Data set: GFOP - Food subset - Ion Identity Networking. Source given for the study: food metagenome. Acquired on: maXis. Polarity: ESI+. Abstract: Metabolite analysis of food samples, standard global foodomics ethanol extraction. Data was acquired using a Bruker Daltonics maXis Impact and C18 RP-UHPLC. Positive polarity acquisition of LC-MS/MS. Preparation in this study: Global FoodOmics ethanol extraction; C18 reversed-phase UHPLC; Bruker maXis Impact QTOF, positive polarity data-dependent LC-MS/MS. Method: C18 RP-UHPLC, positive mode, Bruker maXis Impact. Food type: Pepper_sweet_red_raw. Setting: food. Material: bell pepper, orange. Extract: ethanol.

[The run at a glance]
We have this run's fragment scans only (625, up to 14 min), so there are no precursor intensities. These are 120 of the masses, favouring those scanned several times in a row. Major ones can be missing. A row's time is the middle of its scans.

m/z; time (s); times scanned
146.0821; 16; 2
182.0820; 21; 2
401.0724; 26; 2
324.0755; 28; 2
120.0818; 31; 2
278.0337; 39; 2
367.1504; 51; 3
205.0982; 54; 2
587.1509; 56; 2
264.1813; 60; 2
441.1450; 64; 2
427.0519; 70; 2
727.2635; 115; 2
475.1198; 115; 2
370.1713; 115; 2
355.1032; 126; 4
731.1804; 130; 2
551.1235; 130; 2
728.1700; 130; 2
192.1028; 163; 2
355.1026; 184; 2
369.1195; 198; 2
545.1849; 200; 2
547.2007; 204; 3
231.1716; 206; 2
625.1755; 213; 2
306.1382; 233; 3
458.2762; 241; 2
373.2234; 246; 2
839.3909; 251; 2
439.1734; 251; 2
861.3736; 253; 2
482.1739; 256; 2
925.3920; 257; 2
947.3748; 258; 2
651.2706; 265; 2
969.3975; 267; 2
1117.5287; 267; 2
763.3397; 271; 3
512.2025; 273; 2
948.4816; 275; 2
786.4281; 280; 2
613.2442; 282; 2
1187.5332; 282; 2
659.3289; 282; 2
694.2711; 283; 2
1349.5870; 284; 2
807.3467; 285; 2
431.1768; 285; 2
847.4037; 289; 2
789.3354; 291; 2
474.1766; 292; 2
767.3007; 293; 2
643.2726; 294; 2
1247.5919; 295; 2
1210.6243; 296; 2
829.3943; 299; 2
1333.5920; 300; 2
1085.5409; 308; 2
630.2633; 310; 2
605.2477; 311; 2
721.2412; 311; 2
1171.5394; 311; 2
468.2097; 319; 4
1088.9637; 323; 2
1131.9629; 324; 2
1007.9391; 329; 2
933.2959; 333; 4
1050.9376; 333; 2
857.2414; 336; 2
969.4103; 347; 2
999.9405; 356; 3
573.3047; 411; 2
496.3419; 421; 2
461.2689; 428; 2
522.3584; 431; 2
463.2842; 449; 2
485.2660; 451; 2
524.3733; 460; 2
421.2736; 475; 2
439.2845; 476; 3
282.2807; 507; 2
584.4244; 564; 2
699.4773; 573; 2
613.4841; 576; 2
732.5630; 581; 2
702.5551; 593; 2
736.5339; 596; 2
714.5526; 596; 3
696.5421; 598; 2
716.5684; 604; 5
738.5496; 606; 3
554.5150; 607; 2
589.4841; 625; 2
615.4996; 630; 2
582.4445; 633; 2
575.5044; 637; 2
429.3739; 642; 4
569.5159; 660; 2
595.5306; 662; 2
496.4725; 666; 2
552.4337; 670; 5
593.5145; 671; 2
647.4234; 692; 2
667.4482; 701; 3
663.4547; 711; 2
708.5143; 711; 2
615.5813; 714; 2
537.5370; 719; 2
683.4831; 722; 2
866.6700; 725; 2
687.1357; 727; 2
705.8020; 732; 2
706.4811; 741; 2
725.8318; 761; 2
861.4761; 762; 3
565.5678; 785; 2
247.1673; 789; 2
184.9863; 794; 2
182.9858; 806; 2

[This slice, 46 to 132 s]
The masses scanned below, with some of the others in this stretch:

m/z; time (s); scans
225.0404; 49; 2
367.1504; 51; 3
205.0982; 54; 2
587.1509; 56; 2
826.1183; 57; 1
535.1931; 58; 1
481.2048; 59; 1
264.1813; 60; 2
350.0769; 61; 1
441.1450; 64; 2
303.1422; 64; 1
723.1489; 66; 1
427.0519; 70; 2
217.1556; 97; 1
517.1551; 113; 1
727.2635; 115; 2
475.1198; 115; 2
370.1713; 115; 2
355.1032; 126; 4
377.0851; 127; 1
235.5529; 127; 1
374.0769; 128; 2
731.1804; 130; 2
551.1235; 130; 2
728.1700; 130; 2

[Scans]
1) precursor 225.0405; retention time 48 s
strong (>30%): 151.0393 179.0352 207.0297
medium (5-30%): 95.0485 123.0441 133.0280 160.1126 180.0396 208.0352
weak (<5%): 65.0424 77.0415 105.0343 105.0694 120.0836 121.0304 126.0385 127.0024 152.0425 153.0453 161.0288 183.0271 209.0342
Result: Ion formula probably C10H9O6+. This spectrum alone may not be enough to confirm it. Estimated probability 0.71.
Peaks: 123.0441: C7H7O2+ (loss of C3H2O4); 151.0393: C8H7O3+ (loss of C2H2O3); 179.0352: C9H7O4+ (loss of CH2O2); 207.0297: C10H7O5+ (loss of H2O)

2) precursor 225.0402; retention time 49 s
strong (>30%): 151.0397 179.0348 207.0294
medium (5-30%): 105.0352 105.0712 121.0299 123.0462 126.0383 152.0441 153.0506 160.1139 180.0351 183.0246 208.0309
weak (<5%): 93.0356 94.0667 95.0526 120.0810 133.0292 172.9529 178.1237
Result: C10H9O6+; most likely C10H8O6 as [M+H]+. No structure assigned. Estimated probability 0.96.
Peaks: 105.0352: C7H5O+ (loss of C3H4O5); 121.0299: C7H5O2+ (loss of C3H4O4); 151.0397: C8H7O3+ (loss of C2H2O3); 179.0348: C9H7O4+ (loss of CH2O2); 207.0294: C10H7O5+ (loss of H2O)

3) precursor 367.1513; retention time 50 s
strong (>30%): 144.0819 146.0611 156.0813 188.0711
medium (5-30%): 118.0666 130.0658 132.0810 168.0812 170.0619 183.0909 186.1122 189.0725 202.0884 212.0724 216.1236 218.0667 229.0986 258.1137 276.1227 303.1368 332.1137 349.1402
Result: C17H22N2O7, [M+H]+: 1-beta-D-Glucopyranosyl-L-tryptophan or an isomer (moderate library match). NC(Cc1cn(C2OC(CO)C(O)C(O)C2O)c2ccccc12)C(=O)O.
Peaks: 118.0666: C8H8N+; 130.0658: C9H8N+; 132.0810: C9H10N+; 144.0819: C10H10N+; 146.0611: C9H8NO+; 156.0813: C11H10N+; 168.0812: C12H10N+ (loss of C5H13NO7); 170.0619: C11H8NO+ (loss of C6H15NO6); 183.0909: C9H13NO3+•; 188.0711: C11H10NO2+ (loss of C6H13NO5); 218.0667: C8H12NO6+ (loss of C9H11NO); 229.0986: C13H13N2O2+ (loss of C4H10O5); 258.1137: C15H16NO3+ (loss of C2H7NO4); 303.1368: C16H19N2O4+ (loss of CH2O2 + H2O); 332.1137: C17H18NO6+ (loss of H2O + NH3)

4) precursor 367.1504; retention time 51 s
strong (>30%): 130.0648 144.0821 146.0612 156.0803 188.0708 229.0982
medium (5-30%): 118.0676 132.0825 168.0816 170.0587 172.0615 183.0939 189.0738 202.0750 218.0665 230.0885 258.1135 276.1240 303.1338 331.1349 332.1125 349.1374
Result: C17H22N2O7, [M+H]+: 1-beta-D-Glucopyranosyl-L-tryptophan or an isomer (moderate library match). NC(Cc1cn(C2OC(CO)C(O)C(O)C2O)c2ccccc12)C(=O)O.
Peaks: 132.0825: C9H10N+; 144.0821: C10H10N+; 146.0612: C9H8NO+; 168.0816: C12H10N+ (loss of C5H13NO7); 170.0587: C8H10O4+•; 172.0615: C7H10NO4+ (loss of C10H13NO3); 183.0939: C12H11N2+ (loss of C5H12O7); 188.0708: C11H10NO2+ (loss of C6H13NO5); 218.0665: C8H12NO6+ (loss of C9H11NO); 229.0982: C13H13N2O2+ (loss of C4H10O5); 258.1135: C15H16NO3+ (loss of C2H7NO4); 276.1240: C15H18NO4+ (loss of C2H5NO3); 303.1338: C13H21NO7+•

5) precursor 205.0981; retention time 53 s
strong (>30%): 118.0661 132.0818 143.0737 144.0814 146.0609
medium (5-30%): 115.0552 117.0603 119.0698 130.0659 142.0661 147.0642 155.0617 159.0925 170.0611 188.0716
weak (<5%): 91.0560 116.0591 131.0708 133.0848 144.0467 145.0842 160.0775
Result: [M+H]+, C11H12N2O2, NC(Cc1c[nH]c2ccccc12)C(=O)O, Tryptophan [level 2].
Peaks: 115.0552: C9H7+ (loss of C2H6N2O2); 118.0661: C8H8N+ (*c1c[nH]c2ccccc12); 130.0659: C9H8N+ indolylmethyl (quinolinium); 132.0818: C9H10N+ (*Cc1c[nH]c2ccccc12); 142.0661: C10H8N+ (loss of CH5NO2); 143.0737: C10H9N+•; 144.0814: C10H10N+ (loss of CH3NO2); 146.0609: C9H8NO+ (loss of C2H5NO); 159.0925: C10H11N2+ tryptophan immonium; 170.0611: C11H8NO+ (loss of H2O + NH3); 188.0716: C11H10NO2+ (loss of NH3)

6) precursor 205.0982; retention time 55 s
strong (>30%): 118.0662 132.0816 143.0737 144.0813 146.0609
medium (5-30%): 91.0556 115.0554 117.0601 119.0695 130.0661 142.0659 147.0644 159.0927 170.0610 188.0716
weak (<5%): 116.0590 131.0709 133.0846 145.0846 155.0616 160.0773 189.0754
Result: [M+H]+, C11H12N2O2, c1ccc2c(CC(N)C(=O)O)c[nH]c2c1, Tryptophan [level 2].
Peaks: 91.0556: C7H7+ (loss of C4H6N2O2); 115.0554: C9H7+ (loss of C2H6N2O2); 118.0662: C8H8N+ (*c1c[nH]c2ccccc12); 130.0661: C9H8N+ indolylmethyl (quinolinium); 132.0816: C9H10N+ (*Cc1c[nH]c2ccccc12); 142.0659: C10H8N+ (loss of CH5NO2); 143.0737: C10H9N+•; 144.0813: C10H10N+ (loss of CH3NO2); 146.0609: C9H8NO+ (loss of C2H5NO); 159.0927: C10H11N2+ tryptophan immonium; 170.0610: C11H8NO+ (loss of H2O + NH3); 188.0716: C11H10NO2+ (loss of NH3)

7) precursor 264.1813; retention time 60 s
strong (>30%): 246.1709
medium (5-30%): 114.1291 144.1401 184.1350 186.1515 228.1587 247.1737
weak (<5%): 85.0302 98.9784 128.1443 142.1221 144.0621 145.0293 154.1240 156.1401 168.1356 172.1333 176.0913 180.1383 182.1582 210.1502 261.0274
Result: C12H26NO5+; most likely C12H25NO5 as [M+H]+. No structure assigned. Estimated probability 0.97. Class: Organooxygen compounds.
Structure candidates for C12H25NO5 [M+H]+, most likely first: 0.21 CCCCCCNC(C=O)C(O)C(O)C(O)CO; 0.04 1-hexyl-6-(hydroxymethyl)piperidine-2,3,4,5-tetrol, CCCCCCN1C(O)C(O)C(O)C(O)C1CO; 0.75 other
Peaks: 114.1291: C7H16N+ (loss of C5H10O5); 144.1401: C8H18NO+ (loss of C4H8O4); 156.1401: C9H18NO+ (loss of C3H8O4); 184.1350: C10H18NO2+; 246.1709: C12H24NO4+ (loss of H2O)

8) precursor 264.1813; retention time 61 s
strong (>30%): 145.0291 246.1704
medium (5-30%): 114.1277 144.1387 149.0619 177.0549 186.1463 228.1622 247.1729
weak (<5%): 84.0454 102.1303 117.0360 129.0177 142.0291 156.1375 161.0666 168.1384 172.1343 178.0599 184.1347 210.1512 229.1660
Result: C12H26NO5+; most likely C12H25NO5 as [M+H]+. No structure assigned. Estimated probability 0.96. Class: Organooxygen compounds.
Structure candidates for C12H25NO5 [M+H]+, most likely first: 0.21 CCCCCCNC(C=O)C(O)C(O)C(O)CO; 0.04 1-hexyl-6-(hydroxymethyl)piperidine-2,3,4,5-tetrol, CCCCCCN1C(O)C(O)C(O)C(O)C1CO; 0.75 other
Peaks: 114.1277: C7H16N+ (loss of C5H10O5); 144.1387: C8H18NO+ (loss of C4H8O4); 184.1347: C10H18NO2+; 228.1622: C12H22NO3+ (loss of 2 H2O); 246.1704: C12H24NO4+ (loss of H2O)

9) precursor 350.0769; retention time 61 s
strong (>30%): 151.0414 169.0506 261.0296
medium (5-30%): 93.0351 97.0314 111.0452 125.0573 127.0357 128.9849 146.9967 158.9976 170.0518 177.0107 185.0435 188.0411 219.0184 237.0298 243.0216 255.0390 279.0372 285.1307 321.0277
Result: Small ions: 111.0452 C6H7O2+, 93.0351 C6H5O+.

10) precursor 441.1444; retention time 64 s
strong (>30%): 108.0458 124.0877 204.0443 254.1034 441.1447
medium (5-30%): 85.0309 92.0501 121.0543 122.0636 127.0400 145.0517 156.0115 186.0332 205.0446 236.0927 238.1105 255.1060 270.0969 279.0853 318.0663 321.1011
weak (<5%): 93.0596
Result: Likely Cc1cc(C)nc(NS(=O)(=O)c2ccc(NC3OC(CO)C(O)C(O)C3O)cc2)n1 (C18H24N4O7S, [M+H]+). Estimated probability 0.76.
Structure candidates for C18H24N4O7S [M+H]+, most likely first: 0.76 Cc1cc(C)nc(NS(=O)(=O)c2ccc(NC3OC(CO)C(O)C(O)C3O)cc2)n1; 0.24 other
Peaks: 92.0501: C6H6N+; 108.0458: C6H6NO+; 122.0636: C4H12NOS+; 124.0877: C6H10N3+ (*Nc1nc(C)cc(C)n1); 127.0400: C6H7O3+; 145.0517: C7H5N4+; 156.0115: C6H6NO2S+; 186.0332: C6H8N3O2S+ (*S(=O)(=O)Nc1nc(C)cc(C)n1); 205.0446: C10H9N2OS+; 236.0927: C12H14NO4+; 254.1034: C12H16NO5+ (*c1ccc(NC2OC(CO)C(O)C(O)C2O)cc1); 270.0969: C16H16NOS+ (loss of C2H9N3O6); 318.0663: C12H16NO7S+ (*S(=O)(=O)c1ccc(NC2OC(CO)C(O)C(O)C2O)cc1); 441.1447: precursor

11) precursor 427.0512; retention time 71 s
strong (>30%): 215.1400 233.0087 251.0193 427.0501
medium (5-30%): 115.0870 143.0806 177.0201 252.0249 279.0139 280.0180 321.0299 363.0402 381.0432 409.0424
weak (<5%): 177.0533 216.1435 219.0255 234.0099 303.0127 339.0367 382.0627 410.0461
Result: Precursor loses H2O to 409.0424, C6H8O6 to 251.0193. Small ions: 115.0870 C5H11N2O+.

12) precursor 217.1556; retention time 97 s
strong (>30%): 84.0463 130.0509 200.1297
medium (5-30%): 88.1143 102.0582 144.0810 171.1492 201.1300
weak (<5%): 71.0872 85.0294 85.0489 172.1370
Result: Ion formula probably C10H21N2O3+. This spectrum alone may not be enough to confirm it. Some main peaks are unassigned, so the spectrum may be mixed.

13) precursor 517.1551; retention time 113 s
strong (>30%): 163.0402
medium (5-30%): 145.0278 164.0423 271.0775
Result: [M+H]+ of C22H28O14; a weak lead is O=C(C=Cc1ccc(OC2OC(CO)C(O)C(O)C2O)c(O)c1)OC1CC(O)(C(=O)O)CC(O)C1O or something close to it. Estimated probability 0.51.
Structure candidates for C22H28O14 [M+H]+, most likely first: 0.18 O=C(C=Cc1ccc(OC2OC(CO)C(O)C(O)C2O)c(O)c1)OC1CC(O)(C(=O)O)CC(O)C1O; 0.06 4-O-(4-O-glucopyranosylcaffeoyl)quinic acid, O=C(C=Cc1ccc(OC2OC(CO)C(O)C(O)C2O)c(O)c1)OC1C(O)CC(O)(C(=O)O)CC1O; 0.76 other
Peaks: 163.0402: C9H7O3+; 271.0775: C19H11O2+

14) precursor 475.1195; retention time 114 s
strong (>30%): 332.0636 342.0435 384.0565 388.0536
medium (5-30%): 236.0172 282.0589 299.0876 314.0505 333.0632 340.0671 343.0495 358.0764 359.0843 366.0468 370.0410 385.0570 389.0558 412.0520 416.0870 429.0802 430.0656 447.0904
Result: Precursor loses C2H4 to 447.0904, C2H6O to 429.0802, C3H9NO2 to 384.0565, C6H8O6 to 299.0876.

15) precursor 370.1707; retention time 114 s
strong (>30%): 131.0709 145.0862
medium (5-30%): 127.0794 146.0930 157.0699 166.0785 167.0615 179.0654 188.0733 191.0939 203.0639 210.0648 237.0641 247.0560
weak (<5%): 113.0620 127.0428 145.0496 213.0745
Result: Ion formula probably C14H28NO10+. Estimated probability 0.64.
Peaks: 131.0709: C6H11O3+; 145.0862: C7H13O3+; 191.0939: C8H15O5+ (loss of C6H13NO5)

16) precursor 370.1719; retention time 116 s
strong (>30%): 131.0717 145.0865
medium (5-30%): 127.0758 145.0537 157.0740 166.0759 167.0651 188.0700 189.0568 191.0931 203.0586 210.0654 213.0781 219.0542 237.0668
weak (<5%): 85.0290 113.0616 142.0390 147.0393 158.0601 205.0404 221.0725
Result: Ion formula probably C14H28NO10+. Estimated probability 0.64.
Peaks: 127.0758: C7H11O2+; 131.0717: C6H11O3+; 145.0865: C7H13O3+; 189.0568: C11H9O3+; 191.0931: C8H15O5+ (loss of C6H13NO5)

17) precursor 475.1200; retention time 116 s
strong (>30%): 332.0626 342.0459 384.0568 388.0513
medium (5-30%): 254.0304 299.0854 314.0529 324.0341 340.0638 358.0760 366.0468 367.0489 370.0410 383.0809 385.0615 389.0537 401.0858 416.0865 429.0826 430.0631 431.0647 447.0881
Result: Precursor loses C2H4 to 447.0881, C2H7N to 430.0631, C3H9NO2 to 384.0568.

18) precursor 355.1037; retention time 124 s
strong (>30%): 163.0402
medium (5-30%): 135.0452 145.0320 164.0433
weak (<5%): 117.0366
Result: [M+H]+ of Chlorogenic Acid (C16H18O9); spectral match. O=C(C=Cc1ccc(O)c(O)c1)OC1CC(O)(C(=O)O)CC(O)C1O The spectrum does not separate it from Cryptochlorogenic acid (O=C(C=Cc1ccc(O)c(O)c1)OC1C(O)CC(O)(C(=O)O)CC1O).
Peaks: 135.0452: C8H7O2+; 163.0402: C9H7O3+ (loss of C7H12O6)

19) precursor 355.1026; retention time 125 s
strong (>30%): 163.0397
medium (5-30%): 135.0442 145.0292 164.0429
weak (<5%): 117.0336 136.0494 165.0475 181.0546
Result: C16H18O9, seen as [M+H]+. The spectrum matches Chlorogenic Acid, O=C(C=Cc1ccc(O)c(O)c1)OC1CC(O)(C(=O)O)CC(O)C1O (MSI level 2). The spectrum does not separate it from Cryptochlorogenic acid (O=C(C=Cc1ccc(O)c(O)c1)OC1C(O)CC(O)(C(=O)O)CC1O).
Peaks: 117.0336: C8H5O+; 135.0442: C8H7O2+; 145.0292: C9H5O2+; 163.0397: C9H7O3+ (loss of C7H12O6)

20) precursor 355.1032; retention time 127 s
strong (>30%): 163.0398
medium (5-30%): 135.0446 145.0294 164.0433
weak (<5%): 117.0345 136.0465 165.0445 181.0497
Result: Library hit: Chlorogenic Acid; C16H18O9; [M+H]+; O=C(C=Cc1ccc(O)c(O)c1)OC1CC(O)(C(=O)O)CC(O)C1O. Alternative with the same formula: Cryptochlorogenic acid (O=C(C=Cc1ccc(O)c(O)c1)OC1C(O)CC(O)(C(=O)O)CC1O).
Peaks: 117.0345: C8H5O+; 135.0446: C8H7O2+; 145.0294: C9H5O2+; 163.0398: C9H7O3+ (loss of C7H12O6)

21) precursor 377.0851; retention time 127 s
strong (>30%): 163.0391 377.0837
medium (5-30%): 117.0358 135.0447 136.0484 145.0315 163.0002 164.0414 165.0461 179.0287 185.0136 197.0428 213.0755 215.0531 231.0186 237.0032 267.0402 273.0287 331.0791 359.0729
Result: Comes out with scan 18, and the two masses fit one molecule, C16H18O9, as [M+H]+ there and [M+Na]+ here. From this scan alone: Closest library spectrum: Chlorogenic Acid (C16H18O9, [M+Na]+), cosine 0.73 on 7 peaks; too weak to name it.

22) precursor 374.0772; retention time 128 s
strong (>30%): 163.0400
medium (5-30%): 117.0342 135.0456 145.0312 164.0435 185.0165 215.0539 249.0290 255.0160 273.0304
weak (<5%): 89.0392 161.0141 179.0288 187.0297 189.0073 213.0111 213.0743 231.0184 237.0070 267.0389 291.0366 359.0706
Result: No confident match or formula.

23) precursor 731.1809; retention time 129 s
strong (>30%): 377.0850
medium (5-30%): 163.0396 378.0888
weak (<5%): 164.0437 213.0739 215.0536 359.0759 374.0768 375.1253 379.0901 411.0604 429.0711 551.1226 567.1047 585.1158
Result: Comes out with scan 18, and the two masses fit one molecule, C16H18O9, as [M+H]+ there and [2M+Na]+ here. So this ion is probably C32H36NaO18+.
Peaks: 163.0396: C9H7O3+

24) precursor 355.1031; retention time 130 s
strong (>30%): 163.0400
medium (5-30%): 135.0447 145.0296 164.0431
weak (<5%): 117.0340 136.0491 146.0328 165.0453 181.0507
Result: [M+H]+ of Chlorogenic Acid (C16H18O9); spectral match. O=C(C=Cc1ccc(O)c(O)c1)OC1CC(O)(C(=O)O)CC(O)C1O The spectrum does not separate it from Cryptochlorogenic acid (O=C(C=Cc1ccc(O)c(O)c1)OC1C(O)CC(O)(C(=O)O)CC1O).
Peaks: 117.0340: C8H5O+; 135.0447: C8H7O2+; 145.0296: C9H5O2+; 163.0400: C9H7O3+ (loss of C7H12O6)

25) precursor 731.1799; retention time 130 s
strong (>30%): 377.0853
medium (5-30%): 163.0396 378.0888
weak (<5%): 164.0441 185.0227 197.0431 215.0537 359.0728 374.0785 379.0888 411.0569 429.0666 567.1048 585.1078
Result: Appears at about the same time as scan 18, and the two masses fit one molecule, C16H18O9, as [M+H]+ there and [2M+Na]+ here. The ion is then C32H36NaO18+.
Peaks: 163.0396: C9H7O3+

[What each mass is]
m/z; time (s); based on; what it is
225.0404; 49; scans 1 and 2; probably C10H8O6 [M+H]+
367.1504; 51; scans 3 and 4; tentatively 1-beta-D-Glucopyranosyl-L-tryptophan or an isomer, C17H22N2O7 [M+H]+
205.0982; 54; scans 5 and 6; putatively Tryptophan, C11H12N2O2 [M+H]+
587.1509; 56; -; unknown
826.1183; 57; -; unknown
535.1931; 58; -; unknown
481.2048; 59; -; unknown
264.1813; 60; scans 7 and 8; probably C12H25NO5 [M+H]+
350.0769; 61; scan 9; unknown
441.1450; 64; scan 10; likely Cc1cc(C)nc(NS(=O)(=O)c2ccc(NC3OC(CO)C(O)C(O)C3O)cc2)n1, C18H24N4O7S [M+H]+
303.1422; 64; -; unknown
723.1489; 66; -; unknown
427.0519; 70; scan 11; unknown
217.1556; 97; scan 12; tentatively C10H21N2O3+ (the spectrum may be mixed)
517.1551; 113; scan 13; tentatively O=C(C=Cc1ccc(OC2OC(CO)C(O)C(O)C2O)c(O)c1)OC1CC(O)(C(=O)O)CC(O)C1O or an isomer, C22H28O14 [M+H]+
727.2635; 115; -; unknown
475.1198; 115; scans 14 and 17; unknown
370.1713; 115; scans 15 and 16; tentatively C14H28NO10+
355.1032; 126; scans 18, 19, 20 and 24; putatively Chlorogenic Acid or an isomer, C16H18O9 [M+H]+
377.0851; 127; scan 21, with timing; probably [M+Na]+ of the molecule that gives 355.1032 (putatively Chlorogenic Acid or an isomer)
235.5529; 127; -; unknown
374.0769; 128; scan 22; unknown
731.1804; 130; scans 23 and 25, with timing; probably [2M+Na]+ of the molecule that gives 355.1032 (putatively Chlorogenic Acid or an isomer)
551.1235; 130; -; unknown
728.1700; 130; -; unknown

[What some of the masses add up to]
- At 126 s, 3 masses probably come from one molecule, putatively Chlorogenic Acid or an isomer (C16H18O9): 355.1032 [M+H]+, 377.0851 [M+Na]+ and 731.1804 [2M+Na]+.